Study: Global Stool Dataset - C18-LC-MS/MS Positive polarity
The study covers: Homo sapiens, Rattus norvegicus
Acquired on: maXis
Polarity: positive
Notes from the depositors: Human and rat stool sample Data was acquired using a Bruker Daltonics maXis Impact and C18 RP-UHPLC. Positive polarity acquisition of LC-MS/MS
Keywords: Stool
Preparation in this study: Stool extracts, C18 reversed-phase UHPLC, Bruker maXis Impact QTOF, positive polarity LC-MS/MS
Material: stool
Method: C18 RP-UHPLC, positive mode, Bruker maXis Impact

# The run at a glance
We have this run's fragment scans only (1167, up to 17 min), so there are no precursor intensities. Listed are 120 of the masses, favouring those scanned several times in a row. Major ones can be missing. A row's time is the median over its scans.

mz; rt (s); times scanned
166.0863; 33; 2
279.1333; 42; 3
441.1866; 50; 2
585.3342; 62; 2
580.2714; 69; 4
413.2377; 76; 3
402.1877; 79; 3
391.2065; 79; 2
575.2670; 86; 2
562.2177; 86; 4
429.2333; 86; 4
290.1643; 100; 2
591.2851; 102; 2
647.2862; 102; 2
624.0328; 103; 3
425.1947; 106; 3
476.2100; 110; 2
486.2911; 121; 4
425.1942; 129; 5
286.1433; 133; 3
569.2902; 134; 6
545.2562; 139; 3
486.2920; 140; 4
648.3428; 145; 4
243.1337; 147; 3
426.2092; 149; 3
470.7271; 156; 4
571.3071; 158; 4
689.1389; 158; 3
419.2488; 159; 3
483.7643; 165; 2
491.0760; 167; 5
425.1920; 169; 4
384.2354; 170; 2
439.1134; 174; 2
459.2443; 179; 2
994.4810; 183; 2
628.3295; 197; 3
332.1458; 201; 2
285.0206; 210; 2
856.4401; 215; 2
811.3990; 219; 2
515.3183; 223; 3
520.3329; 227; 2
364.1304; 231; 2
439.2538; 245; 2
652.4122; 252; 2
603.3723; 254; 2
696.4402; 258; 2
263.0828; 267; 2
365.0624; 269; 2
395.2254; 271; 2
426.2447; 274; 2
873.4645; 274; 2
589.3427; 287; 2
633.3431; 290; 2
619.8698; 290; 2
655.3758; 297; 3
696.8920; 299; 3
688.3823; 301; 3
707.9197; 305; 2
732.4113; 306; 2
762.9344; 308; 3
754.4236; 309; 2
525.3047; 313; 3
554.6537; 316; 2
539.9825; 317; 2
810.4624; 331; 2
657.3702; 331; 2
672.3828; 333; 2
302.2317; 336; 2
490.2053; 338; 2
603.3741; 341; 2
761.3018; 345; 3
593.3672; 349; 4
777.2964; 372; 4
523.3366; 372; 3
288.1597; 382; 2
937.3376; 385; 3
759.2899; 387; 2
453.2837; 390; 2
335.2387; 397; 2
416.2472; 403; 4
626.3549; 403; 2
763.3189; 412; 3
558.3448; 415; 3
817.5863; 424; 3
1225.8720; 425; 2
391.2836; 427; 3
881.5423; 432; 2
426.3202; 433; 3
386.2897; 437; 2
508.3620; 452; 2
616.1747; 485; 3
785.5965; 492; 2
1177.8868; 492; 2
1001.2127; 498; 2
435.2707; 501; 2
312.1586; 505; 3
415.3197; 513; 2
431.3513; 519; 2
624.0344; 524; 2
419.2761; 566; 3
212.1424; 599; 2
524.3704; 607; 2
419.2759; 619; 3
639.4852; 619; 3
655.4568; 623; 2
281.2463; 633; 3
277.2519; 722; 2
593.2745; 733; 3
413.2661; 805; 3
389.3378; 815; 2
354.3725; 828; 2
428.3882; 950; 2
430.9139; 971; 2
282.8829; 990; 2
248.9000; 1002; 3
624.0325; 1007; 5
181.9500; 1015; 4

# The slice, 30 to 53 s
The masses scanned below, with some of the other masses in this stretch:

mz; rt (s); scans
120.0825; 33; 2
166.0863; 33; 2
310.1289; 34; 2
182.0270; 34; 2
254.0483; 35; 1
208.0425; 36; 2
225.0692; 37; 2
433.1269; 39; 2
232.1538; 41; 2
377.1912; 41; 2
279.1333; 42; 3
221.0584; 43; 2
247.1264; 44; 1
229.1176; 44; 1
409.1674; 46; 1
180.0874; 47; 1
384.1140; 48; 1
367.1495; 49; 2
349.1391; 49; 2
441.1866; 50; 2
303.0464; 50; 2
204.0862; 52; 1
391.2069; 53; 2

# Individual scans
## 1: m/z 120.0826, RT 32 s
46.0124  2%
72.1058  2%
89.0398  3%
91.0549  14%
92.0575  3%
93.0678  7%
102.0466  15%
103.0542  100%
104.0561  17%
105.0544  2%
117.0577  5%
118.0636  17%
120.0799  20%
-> Low-mass fragments fit 103.0542 C8H7+, 91.0549 C7H7+. Formula: undetermined. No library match.

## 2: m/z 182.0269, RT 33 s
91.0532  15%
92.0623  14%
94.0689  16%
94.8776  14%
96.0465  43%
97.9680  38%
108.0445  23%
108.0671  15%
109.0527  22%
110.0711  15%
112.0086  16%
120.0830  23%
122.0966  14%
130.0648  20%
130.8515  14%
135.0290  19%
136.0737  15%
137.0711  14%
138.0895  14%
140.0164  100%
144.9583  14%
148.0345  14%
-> Precursor loses C2H2O to 140.0164. Low-mass fragments fit 108.0445 C6H6NO+, 91.0532 C7H7+. Formula: undetermined. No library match.

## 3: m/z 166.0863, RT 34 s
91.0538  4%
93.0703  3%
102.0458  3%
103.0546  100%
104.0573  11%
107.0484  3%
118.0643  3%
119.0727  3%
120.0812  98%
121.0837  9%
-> Composition C9H12NO2+; not identified further. (p = 1.00).
Assigned peaks: m/z 91.0538 C7H7+ (C2H5NO2 lost); m/z 103.0546 C8H7+ (CH5NO2 lost); m/z 120.0812 C8H10N+ (CH2O2 lost)

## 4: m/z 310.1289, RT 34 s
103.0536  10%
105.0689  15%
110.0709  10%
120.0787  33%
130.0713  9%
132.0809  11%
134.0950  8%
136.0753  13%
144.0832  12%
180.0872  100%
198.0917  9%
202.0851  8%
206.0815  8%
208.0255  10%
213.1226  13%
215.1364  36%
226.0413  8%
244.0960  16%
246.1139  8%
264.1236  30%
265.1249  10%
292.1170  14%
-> Ion formula probably C15H20NO6+. (p = 0.55).
Assigned peaks: m/z 103.0536 C8H7+; m/z 105.0689 C8H9+; m/z 132.0809 C9H10N+ (C6H10O6 lost); m/z 136.0753 C8H10NO+ (C7H10O5 lost); m/z 180.0872 C6H14NO5+ (C9H6O lost); m/z 198.0917 C13H12NO+; m/z 202.0851 C12H12NO2+ (C3H8O4 lost); m/z 206.0815 C11H12NO3+ (C4H8O3 lost); m/z 244.0960 C14H14NO3+; m/z 264.1236 C14H18NO4+ (CH2O2 lost); m/z 292.1170 C15H18NO5+ (H2O lost)

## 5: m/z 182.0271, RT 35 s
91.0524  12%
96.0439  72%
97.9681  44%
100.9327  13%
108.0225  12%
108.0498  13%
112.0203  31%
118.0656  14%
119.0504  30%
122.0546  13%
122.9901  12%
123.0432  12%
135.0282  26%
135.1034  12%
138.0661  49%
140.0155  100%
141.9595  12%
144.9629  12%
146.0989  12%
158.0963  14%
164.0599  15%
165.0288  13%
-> Precursor loses C2H2O to 140.0155. Low-mass fragments fit 118.0656 C8H8N+. Formula: undetermined. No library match.

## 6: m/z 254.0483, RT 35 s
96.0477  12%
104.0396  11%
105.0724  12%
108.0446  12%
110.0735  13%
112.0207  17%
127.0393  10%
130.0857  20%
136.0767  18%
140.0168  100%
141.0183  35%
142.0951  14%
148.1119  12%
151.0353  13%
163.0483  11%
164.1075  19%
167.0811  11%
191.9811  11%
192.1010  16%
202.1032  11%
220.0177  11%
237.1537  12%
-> Ion C11H12NO4S+, likely [M+H]+ of C11H11NO4S; structure open.

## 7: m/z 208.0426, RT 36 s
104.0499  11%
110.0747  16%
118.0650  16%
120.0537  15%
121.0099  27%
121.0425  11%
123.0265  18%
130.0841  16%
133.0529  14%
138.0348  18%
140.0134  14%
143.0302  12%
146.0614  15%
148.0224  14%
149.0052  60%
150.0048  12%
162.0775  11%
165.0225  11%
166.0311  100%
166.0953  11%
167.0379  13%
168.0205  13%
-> Ion C10H10NO2S+, likely [M+H]+ of C10H9NO2S; structure open. (p = 0.80).
Assigned peaks: m/z 104.0499 C7H6N+ (C3H4O2S lost); m/z 118.0650 C8H8N+ (C2H2O2S lost); m/z 121.0099 C7H5S+ (C3H5NO2 lost); m/z 123.0265 C7H7S+ (C3H3NO2 lost); m/z 149.0052 C8H5OS+ (C2H5NO lost); m/z 166.0311 C8H8NOS+ (C2H2O lost)

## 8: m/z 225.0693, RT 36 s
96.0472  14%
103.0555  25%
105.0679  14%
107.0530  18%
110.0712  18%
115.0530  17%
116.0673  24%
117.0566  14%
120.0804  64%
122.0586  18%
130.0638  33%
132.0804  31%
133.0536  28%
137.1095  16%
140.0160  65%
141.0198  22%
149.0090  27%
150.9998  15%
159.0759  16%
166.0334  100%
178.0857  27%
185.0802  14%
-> Elutes with scan 7, and the two masses fit one molecule, C10H9NO2S, as [M+H]+ there and [M+NH4]+ here. That would make the ion C10H13N2O2S+.

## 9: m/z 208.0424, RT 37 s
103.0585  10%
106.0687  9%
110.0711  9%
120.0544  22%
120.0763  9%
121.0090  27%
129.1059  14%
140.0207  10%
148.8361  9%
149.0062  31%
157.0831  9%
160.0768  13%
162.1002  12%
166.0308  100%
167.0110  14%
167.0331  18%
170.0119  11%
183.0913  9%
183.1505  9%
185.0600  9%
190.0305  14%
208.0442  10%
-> Composition C10H10NO2S+; not identified further. This scan alone may not settle the call.

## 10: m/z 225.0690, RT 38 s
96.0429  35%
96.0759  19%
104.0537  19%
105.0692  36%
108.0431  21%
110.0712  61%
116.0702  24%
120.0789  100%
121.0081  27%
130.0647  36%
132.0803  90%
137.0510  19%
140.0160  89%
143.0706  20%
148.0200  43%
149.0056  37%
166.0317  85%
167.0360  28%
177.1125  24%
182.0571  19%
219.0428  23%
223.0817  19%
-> Elutes with scan 7, and the two masses fit one molecule, C10H9NO2S, as [M+H]+ there and [M+NH4]+ here. That would make the ion C10H13N2O2S+.

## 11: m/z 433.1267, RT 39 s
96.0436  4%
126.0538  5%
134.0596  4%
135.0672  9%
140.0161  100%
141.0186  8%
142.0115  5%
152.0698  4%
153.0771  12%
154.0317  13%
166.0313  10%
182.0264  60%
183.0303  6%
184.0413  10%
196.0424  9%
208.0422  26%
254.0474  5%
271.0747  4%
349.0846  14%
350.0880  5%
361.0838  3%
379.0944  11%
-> Ion C17H25N2O9S+, likely [M+H]+ of C17H24N2O9S; structure open. (p = 0.85).
Chance of each structure for C17H24N2O9S [M+H]+: CC(=O)Nc1ccc(O)c(SCC(NCC(=O)C(O)C(O)C(O)CO)C(=O)O)c1 (in silico): 0.11; other: 0.89
Assigned peaks: m/z 96.0436 C5H6NO+; m/z 126.0538 C6H8NO2+; m/z 140.0161 C6H6NOS+; m/z 152.0698 C8H10NO2+; m/z 153.0771 C8H11NO2+•; m/z 154.0317 C7H8NOS+; m/z 166.0313 C8H8NOS+; m/z 182.0264 C8H8NO2S+; m/z 184.0413 C8H10NO2S+; m/z 196.0424 C9H10NO2S+; m/z 208.0422 C10H10NO2S+; m/z 254.0474 C11H12NO4S+ (C6H13NO5 lost); m/z 271.0747 C11H15N2O4S+ (C6H10O5 lost); m/z 349.0846 C16H17N2O5S+; m/z 379.0944 C17H19N2O6S+ (3 H2O lost)

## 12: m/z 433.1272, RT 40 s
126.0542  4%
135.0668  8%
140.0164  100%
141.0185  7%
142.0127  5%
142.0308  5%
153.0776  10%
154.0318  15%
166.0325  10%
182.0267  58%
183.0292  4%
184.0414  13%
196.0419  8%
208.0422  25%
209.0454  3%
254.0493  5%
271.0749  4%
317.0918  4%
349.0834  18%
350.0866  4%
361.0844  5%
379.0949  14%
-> Ion C17H25N2O9S+, likely [M+H]+ of C17H24N2O9S; structure open. (p = 0.85).
Chance of each structure for C17H24N2O9S [M+H]+: CC(=O)Nc1ccc(O)c(SCC(NCC(=O)C(O)C(O)C(O)CO)C(=O)O)c1 (in silico): 0.11; other: 0.89
Assigned peaks: m/z 126.0542 C6H8NO2+; m/z 140.0164 C6H6NOS+; m/z 142.0127 C5H4NO4+; m/z 153.0776 C8H11NO2+•; m/z 154.0318 C7H8NOS+; m/z 166.0325 C8H8NOS+; m/z 182.0267 C8H8NO2S+; m/z 184.0414 C8H10NO2S+; m/z 196.0419 C9H10NO2S+; m/z 208.0422 C10H10NO2S+; m/z 254.0493 C7H12NO9+ (C10H13NS lost); m/z 271.0749 C11H15N2O4S+ (C6H10O5 lost); m/z 349.0834 C16H17N2O5S+; m/z 361.0844 C17H17N2O5S+; m/z 379.0949 C17H19N2O6S+ (3 H2O lost)

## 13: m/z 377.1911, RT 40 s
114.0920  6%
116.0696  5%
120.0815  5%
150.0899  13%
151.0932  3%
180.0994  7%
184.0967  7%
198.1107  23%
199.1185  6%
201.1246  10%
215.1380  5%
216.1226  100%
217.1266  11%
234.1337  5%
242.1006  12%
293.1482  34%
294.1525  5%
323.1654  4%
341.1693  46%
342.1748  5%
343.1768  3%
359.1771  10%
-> Ion C16H29N2O8+, likely [M+H]+ of C16H28N2O8; structure open. (p = 0.97). Class: Carboxylic acids and derivatives.
Chance of each structure for C16H28N2O8 [M+H]+: CC(C)C(NCC(=O)C(O)C(O)C(O)CO)C(=O)N1CCCC1C(=O)O (in silico): 0.14; other: 0.86
Assigned peaks: m/z 114.0920 C6H12NO+; m/z 116.0696 C5H10NO2+; m/z 120.0815 C8H10N+; m/z 184.0967 C9H14NO3+ (C7H15NO5 lost); m/z 215.1380 C10H19N2O3+ (C6H10O5 lost); m/z 216.1226 C10H18NO4+ (C6H11NO4 lost); m/z 234.1337 C10H20NO5+ (C6H9NO3 lost); m/z 242.1006 C11H16NO5+ (C5H13NO3 lost); m/z 293.1482 C15H21N2O4+; m/z 341.1693 C16H25N2O6+ (2 H2O lost)

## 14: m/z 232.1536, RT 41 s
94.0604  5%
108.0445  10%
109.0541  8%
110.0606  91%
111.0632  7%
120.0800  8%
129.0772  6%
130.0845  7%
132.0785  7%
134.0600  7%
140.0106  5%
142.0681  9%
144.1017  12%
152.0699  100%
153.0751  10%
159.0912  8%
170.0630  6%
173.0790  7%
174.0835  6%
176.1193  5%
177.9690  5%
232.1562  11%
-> Ion formula probably C11H22NO4+. (p = 0.84).
Assigned peaks: m/z 108.0445 C6H6NO+; m/z 110.0606 C6H8NO+; m/z 120.0800 C8H10N+; m/z 134.0600 C8H8NO+; m/z 144.1017 C7H14NO2+ (C4H8O2 lost); m/z 152.0699 C8H10NO2+; m/z 232.1562 C11H22NO4+ (precursor)

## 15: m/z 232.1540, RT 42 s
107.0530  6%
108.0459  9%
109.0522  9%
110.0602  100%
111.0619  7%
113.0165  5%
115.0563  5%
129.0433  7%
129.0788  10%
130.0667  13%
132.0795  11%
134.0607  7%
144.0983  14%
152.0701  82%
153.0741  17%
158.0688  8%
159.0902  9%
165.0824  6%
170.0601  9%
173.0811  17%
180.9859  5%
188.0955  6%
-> Ion formula probably C11H22NO4+. (p = 0.84).
Assigned peaks: m/z 110.0602 C6H8NO+; m/z 132.0795 C9H10N+; m/z 134.0607 C8H8NO+; m/z 152.0701 C8H10NO2+; m/z 173.0811 C8H13O4+ (C3H9N lost)

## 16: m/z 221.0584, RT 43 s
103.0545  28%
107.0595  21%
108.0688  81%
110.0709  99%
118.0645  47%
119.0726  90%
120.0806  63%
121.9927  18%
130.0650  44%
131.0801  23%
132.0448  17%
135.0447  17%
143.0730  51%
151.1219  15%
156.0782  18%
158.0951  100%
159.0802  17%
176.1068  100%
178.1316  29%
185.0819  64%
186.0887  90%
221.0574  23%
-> Ion C10H10ClN4+, likely [M+H]+ of C10H9ClN4; structure open. This scan alone may not settle the call. (p = 0.75).
Assigned peaks: m/z 103.0545 C8H7+ (C2H3ClN4 lost); m/z 107.0595 C6H7N2+ (C4H3ClN2 lost); m/z 108.0688 C6H8N2+•; m/z 110.0709 C5H8N3+ (C5H2ClN lost); m/z 118.0645 C8H8N+ (C2H2ClN3 lost); m/z 119.0726 C8H9N+•; m/z 120.0806 C8H10N+ (C2ClN3 lost); m/z 130.0650 C9H8N+ (CH2ClN3 lost); m/z 185.0819 C10H9N4+ (HCl lost); m/z 186.0887 C10H10N4+•; m/z 221.0574 C10H10ClN4+ (precursor)

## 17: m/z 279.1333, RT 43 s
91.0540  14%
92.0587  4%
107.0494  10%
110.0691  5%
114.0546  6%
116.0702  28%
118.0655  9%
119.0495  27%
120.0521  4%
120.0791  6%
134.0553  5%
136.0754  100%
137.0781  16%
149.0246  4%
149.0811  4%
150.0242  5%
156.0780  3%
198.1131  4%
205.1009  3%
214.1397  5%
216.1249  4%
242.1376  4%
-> tyrosyl-proline, NC(Cc1ccc(O)cc1)C(=O)N1CCCC1C(=O)O or a close isomer (C14H18N2O4, [M+H]+). (p = 0.91). Class: Carboxylic acids and derivatives.
Assigned peaks: m/z 91.0540 C7H7+ (C7H12N2O4 lost); m/z 107.0494 C7H7O+ (C7H12N2O3 lost); m/z 114.0546 C5H8NO2+ (C9H11NO2 lost); m/z 116.0702 C5H10NO2+ (C9H9NO2 lost); m/z 118.0655 C8H8N+ (C6H11NO4 lost); m/z 119.0495 C8H7O+ (C6H12N2O3 lost); m/z 136.0754 C8H10NO+ (C6H9NO3 lost)

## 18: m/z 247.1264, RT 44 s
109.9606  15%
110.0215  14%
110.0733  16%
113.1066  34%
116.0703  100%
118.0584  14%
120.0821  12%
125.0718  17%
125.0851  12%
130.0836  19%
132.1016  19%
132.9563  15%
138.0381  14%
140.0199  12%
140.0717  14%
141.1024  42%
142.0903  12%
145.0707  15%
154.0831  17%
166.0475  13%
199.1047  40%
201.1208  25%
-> Precursor loses CH2O2 to 201.1208. Low-mass fragments fit 113.1066 C6H13N2+. Formula: undetermined. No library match.

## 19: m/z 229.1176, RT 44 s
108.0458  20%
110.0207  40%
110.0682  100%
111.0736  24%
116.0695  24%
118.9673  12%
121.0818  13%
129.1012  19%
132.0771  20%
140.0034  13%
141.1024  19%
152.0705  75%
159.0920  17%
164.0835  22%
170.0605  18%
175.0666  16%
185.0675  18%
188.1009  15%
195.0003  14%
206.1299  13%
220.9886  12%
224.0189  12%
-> Ion formula probably C10H17N2O4+. This ion alone may not settle the call.

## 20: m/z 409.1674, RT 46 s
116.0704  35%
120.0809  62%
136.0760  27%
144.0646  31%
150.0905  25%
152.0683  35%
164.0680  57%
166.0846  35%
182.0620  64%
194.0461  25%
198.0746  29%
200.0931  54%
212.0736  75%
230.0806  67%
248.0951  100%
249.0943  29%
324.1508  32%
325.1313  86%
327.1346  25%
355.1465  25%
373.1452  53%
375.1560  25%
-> Precursor loses 2 H2O to 373.1452. Low-mass fragments fit 144.0646 C6H10NO3+, 136.0760 C8H10NO+, 120.0809 C8H10N+, 116.0704 C5H10NO2+. Commonly read as 136.0760 (tyrosine immonium), 120.0809 (phenylalanine immonium), though other structures fit. Formula: undetermined. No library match.

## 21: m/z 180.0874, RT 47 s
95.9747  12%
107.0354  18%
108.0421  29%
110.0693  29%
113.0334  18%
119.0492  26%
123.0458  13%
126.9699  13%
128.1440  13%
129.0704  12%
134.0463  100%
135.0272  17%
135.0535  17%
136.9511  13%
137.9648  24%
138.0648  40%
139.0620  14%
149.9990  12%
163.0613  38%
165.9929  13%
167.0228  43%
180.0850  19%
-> Ion formula probably C7H10N5O+.

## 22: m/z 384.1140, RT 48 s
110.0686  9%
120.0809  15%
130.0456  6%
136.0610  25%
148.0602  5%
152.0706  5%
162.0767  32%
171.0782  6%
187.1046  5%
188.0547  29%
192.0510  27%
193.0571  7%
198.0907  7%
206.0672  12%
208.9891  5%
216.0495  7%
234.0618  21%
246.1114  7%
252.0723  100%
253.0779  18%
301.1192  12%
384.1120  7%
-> Formula C14H17N5O8, ion [M+H]+. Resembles S-N6-succinyladenosine (OC1C(O)C(CO)OC1n1cnc2c(NC(CC(=O)O)C(=O)O)ncnc21) but not peak for peak; possibly an isomer. Belongs to Nucleosides, nucleotides, and analogues > Purine nucleosides.
Assigned peaks: m/z 148.0602 C5H10NO4+; m/z 162.0767 C7H8N5+; m/z 188.0547 C7H10NO5+ (C7H8N4O3 lost); m/z 192.0510 C7H6N5O2+ (C7H12O6 lost); m/z 206.0672 C8H8N5O2+ (C6H10O6 lost); m/z 216.0495 C8H10NO6+ (C6H8N4O2 lost); m/z 234.0618 C9H8N5O3+ (C5H10O5 lost); m/z 252.0723 C9H10N5O4+ (C5H8O4 lost); m/z 384.1120 C14H18N5O8+ (precursor)

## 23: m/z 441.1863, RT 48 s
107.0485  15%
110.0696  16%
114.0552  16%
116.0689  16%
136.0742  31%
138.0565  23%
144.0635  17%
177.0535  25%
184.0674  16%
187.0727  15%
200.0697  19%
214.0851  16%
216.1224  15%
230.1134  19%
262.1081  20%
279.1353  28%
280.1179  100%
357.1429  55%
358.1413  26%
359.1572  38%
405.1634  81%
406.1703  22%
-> Ion C20H29N2O9+, likely [M+H]+ of C20H28N2O9; structure open. (p = 0.89). Class: Carboxylic acids and derivatives.
Chance of each structure for C20H28N2O9 [M+H]+: O=C(CNC(Cc1ccc(O)cc1)C(=O)N1CCCC1C(=O)O)C(O)C(O)C(O)CO (in silico): 0.07; O=C(O)C1CCCN1C(=O)C(Cc1ccc(O)cc1)NCC1(O)OC(CO)C(O)C1O (in silico): 0.06; other: 0.87
Assigned peaks: m/z 107.0485 C7H7O+; m/z 114.0552 C5H8NO2+; m/z 177.0535 C10H9O3+; m/z 200.0697 C12H10NO2+; m/z 214.0851 C13H12NO2+; m/z 216.1224 C10H18NO4+; m/z 262.1081 C14H16NO4+ (C6H13NO5 lost); m/z 280.1179 C14H18NO5+ (C6H11NO4 lost); m/z 357.1429 C19H21N2O5+; m/z 359.1572 C16H25NO8+•; m/z 405.1634 C20H25N2O7+ (2 H2O lost); m/z 406.1703 C20H26N2O7+•

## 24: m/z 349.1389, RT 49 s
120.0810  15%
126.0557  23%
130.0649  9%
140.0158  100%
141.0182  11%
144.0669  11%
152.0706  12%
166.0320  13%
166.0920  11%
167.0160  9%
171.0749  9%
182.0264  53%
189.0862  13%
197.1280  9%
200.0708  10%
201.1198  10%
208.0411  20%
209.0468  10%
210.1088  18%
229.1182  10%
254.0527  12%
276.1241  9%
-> Ion formula probably C17H21N2O6+. This ion alone may not settle the call. Some main peaks are unassigned, so the spectrum may be mixed.

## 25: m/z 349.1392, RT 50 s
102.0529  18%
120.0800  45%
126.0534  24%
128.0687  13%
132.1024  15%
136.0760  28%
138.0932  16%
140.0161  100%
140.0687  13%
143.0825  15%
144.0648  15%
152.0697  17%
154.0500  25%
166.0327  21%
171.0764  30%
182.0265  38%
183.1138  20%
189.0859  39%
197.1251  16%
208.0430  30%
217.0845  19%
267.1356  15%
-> Low-mass fragments fit 154.0500 C7H8NO3+, 144.0648 C6H10NO3+, 136.0760 C8H10NO+, 132.1024 C6H14NO2+, 120.0800 C8H10N+. Commonly read as 136.0760 (tyrosine immonium), 120.0800 (phenylalanine immonium), though other structures fit. Formula: undetermined. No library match.

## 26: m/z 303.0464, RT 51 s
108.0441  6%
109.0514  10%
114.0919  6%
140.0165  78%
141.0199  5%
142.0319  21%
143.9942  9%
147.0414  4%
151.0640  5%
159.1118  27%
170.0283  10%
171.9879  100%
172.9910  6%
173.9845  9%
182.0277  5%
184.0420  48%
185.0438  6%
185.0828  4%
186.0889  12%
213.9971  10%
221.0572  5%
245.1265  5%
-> Ion C11H15N2O4S2+, likely [M+H]+ of C11H14N2O4S2; structure open. (p = 0.95). Class: Carboxylic acids and derivatives.
Chance of each structure for C11H14N2O4S2 [M+H]+: CC(=O)Nc1ccc(O)cc1SSCC(N)C(=O)O (in silico): 0.11; CC(=O)Nc1ccc(O)c(SSCC(N)C(=O)O)c1 (in silico): 0.09; other: 0.80
Assigned peaks: m/z 108.0441 C6H6NO+ (C5H9NO3S2 lost); m/z 114.0919 C6H12NO+ (C5H3NO3S2 lost); m/z 140.0165 C6H6NOS+ (C5H9NO3S lost); m/z 142.0319 C6H8NOS+ (C5H7NO3S lost); m/z 143.9942 C5H6NS2+ (C6H9NO4 lost); m/z 171.9879 C6H6NOS2+ (C5H9NO3 lost); m/z 173.9845 C5H4NO4S+ (C6H11NS lost); m/z 184.0420 C8H10NO2S+ (C3H5NO2S lost)

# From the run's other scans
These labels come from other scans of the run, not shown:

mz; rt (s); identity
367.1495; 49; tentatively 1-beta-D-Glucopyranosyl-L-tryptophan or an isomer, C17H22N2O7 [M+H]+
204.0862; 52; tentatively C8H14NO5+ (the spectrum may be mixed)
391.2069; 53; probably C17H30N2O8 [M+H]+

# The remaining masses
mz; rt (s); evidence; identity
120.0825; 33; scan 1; no label
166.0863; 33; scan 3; C9H12NO2+
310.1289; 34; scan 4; tentatively C15H20NO6+
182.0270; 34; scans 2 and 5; no label
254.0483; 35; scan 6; probably C11H11NO4S [M+H]+
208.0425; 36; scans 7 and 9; probably C10H9NO2S [M+H]+
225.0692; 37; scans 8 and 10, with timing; probably [M+NH4]+ of the molecule that gives 208.0425 (C10H9NO2S)
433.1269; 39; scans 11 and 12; probably C17H24N2O9S [M+H]+
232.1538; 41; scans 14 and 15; tentatively C11H22NO4+
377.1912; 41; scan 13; probably C16H28N2O8 [M+H]+
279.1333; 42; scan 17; tyrosyl-proline or an isomer, C14H18N2O4 [M+H]+
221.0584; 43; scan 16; probably C10H9ClN4 [M+H]+
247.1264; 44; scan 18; no label
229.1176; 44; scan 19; tentatively C10H17N2O4+
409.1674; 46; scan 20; no label
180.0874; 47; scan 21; tentatively C7H10N5O+
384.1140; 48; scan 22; tentatively S-N6-succinyladenosine or an isomer, C14H17N5O8 [M+H]+
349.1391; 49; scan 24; tentatively C17H21N2O6+ (the spectrum may be mixed)
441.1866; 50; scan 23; probably C20H28N2O9 [M+H]+
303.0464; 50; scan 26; probably C11H14N2O4S2 [M+H]+

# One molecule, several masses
- At 36 s, 2 masses probably come from one molecule, C10H9NO2S: 208.0425 [M+H]+ and 225.0692 [M+NH4]+.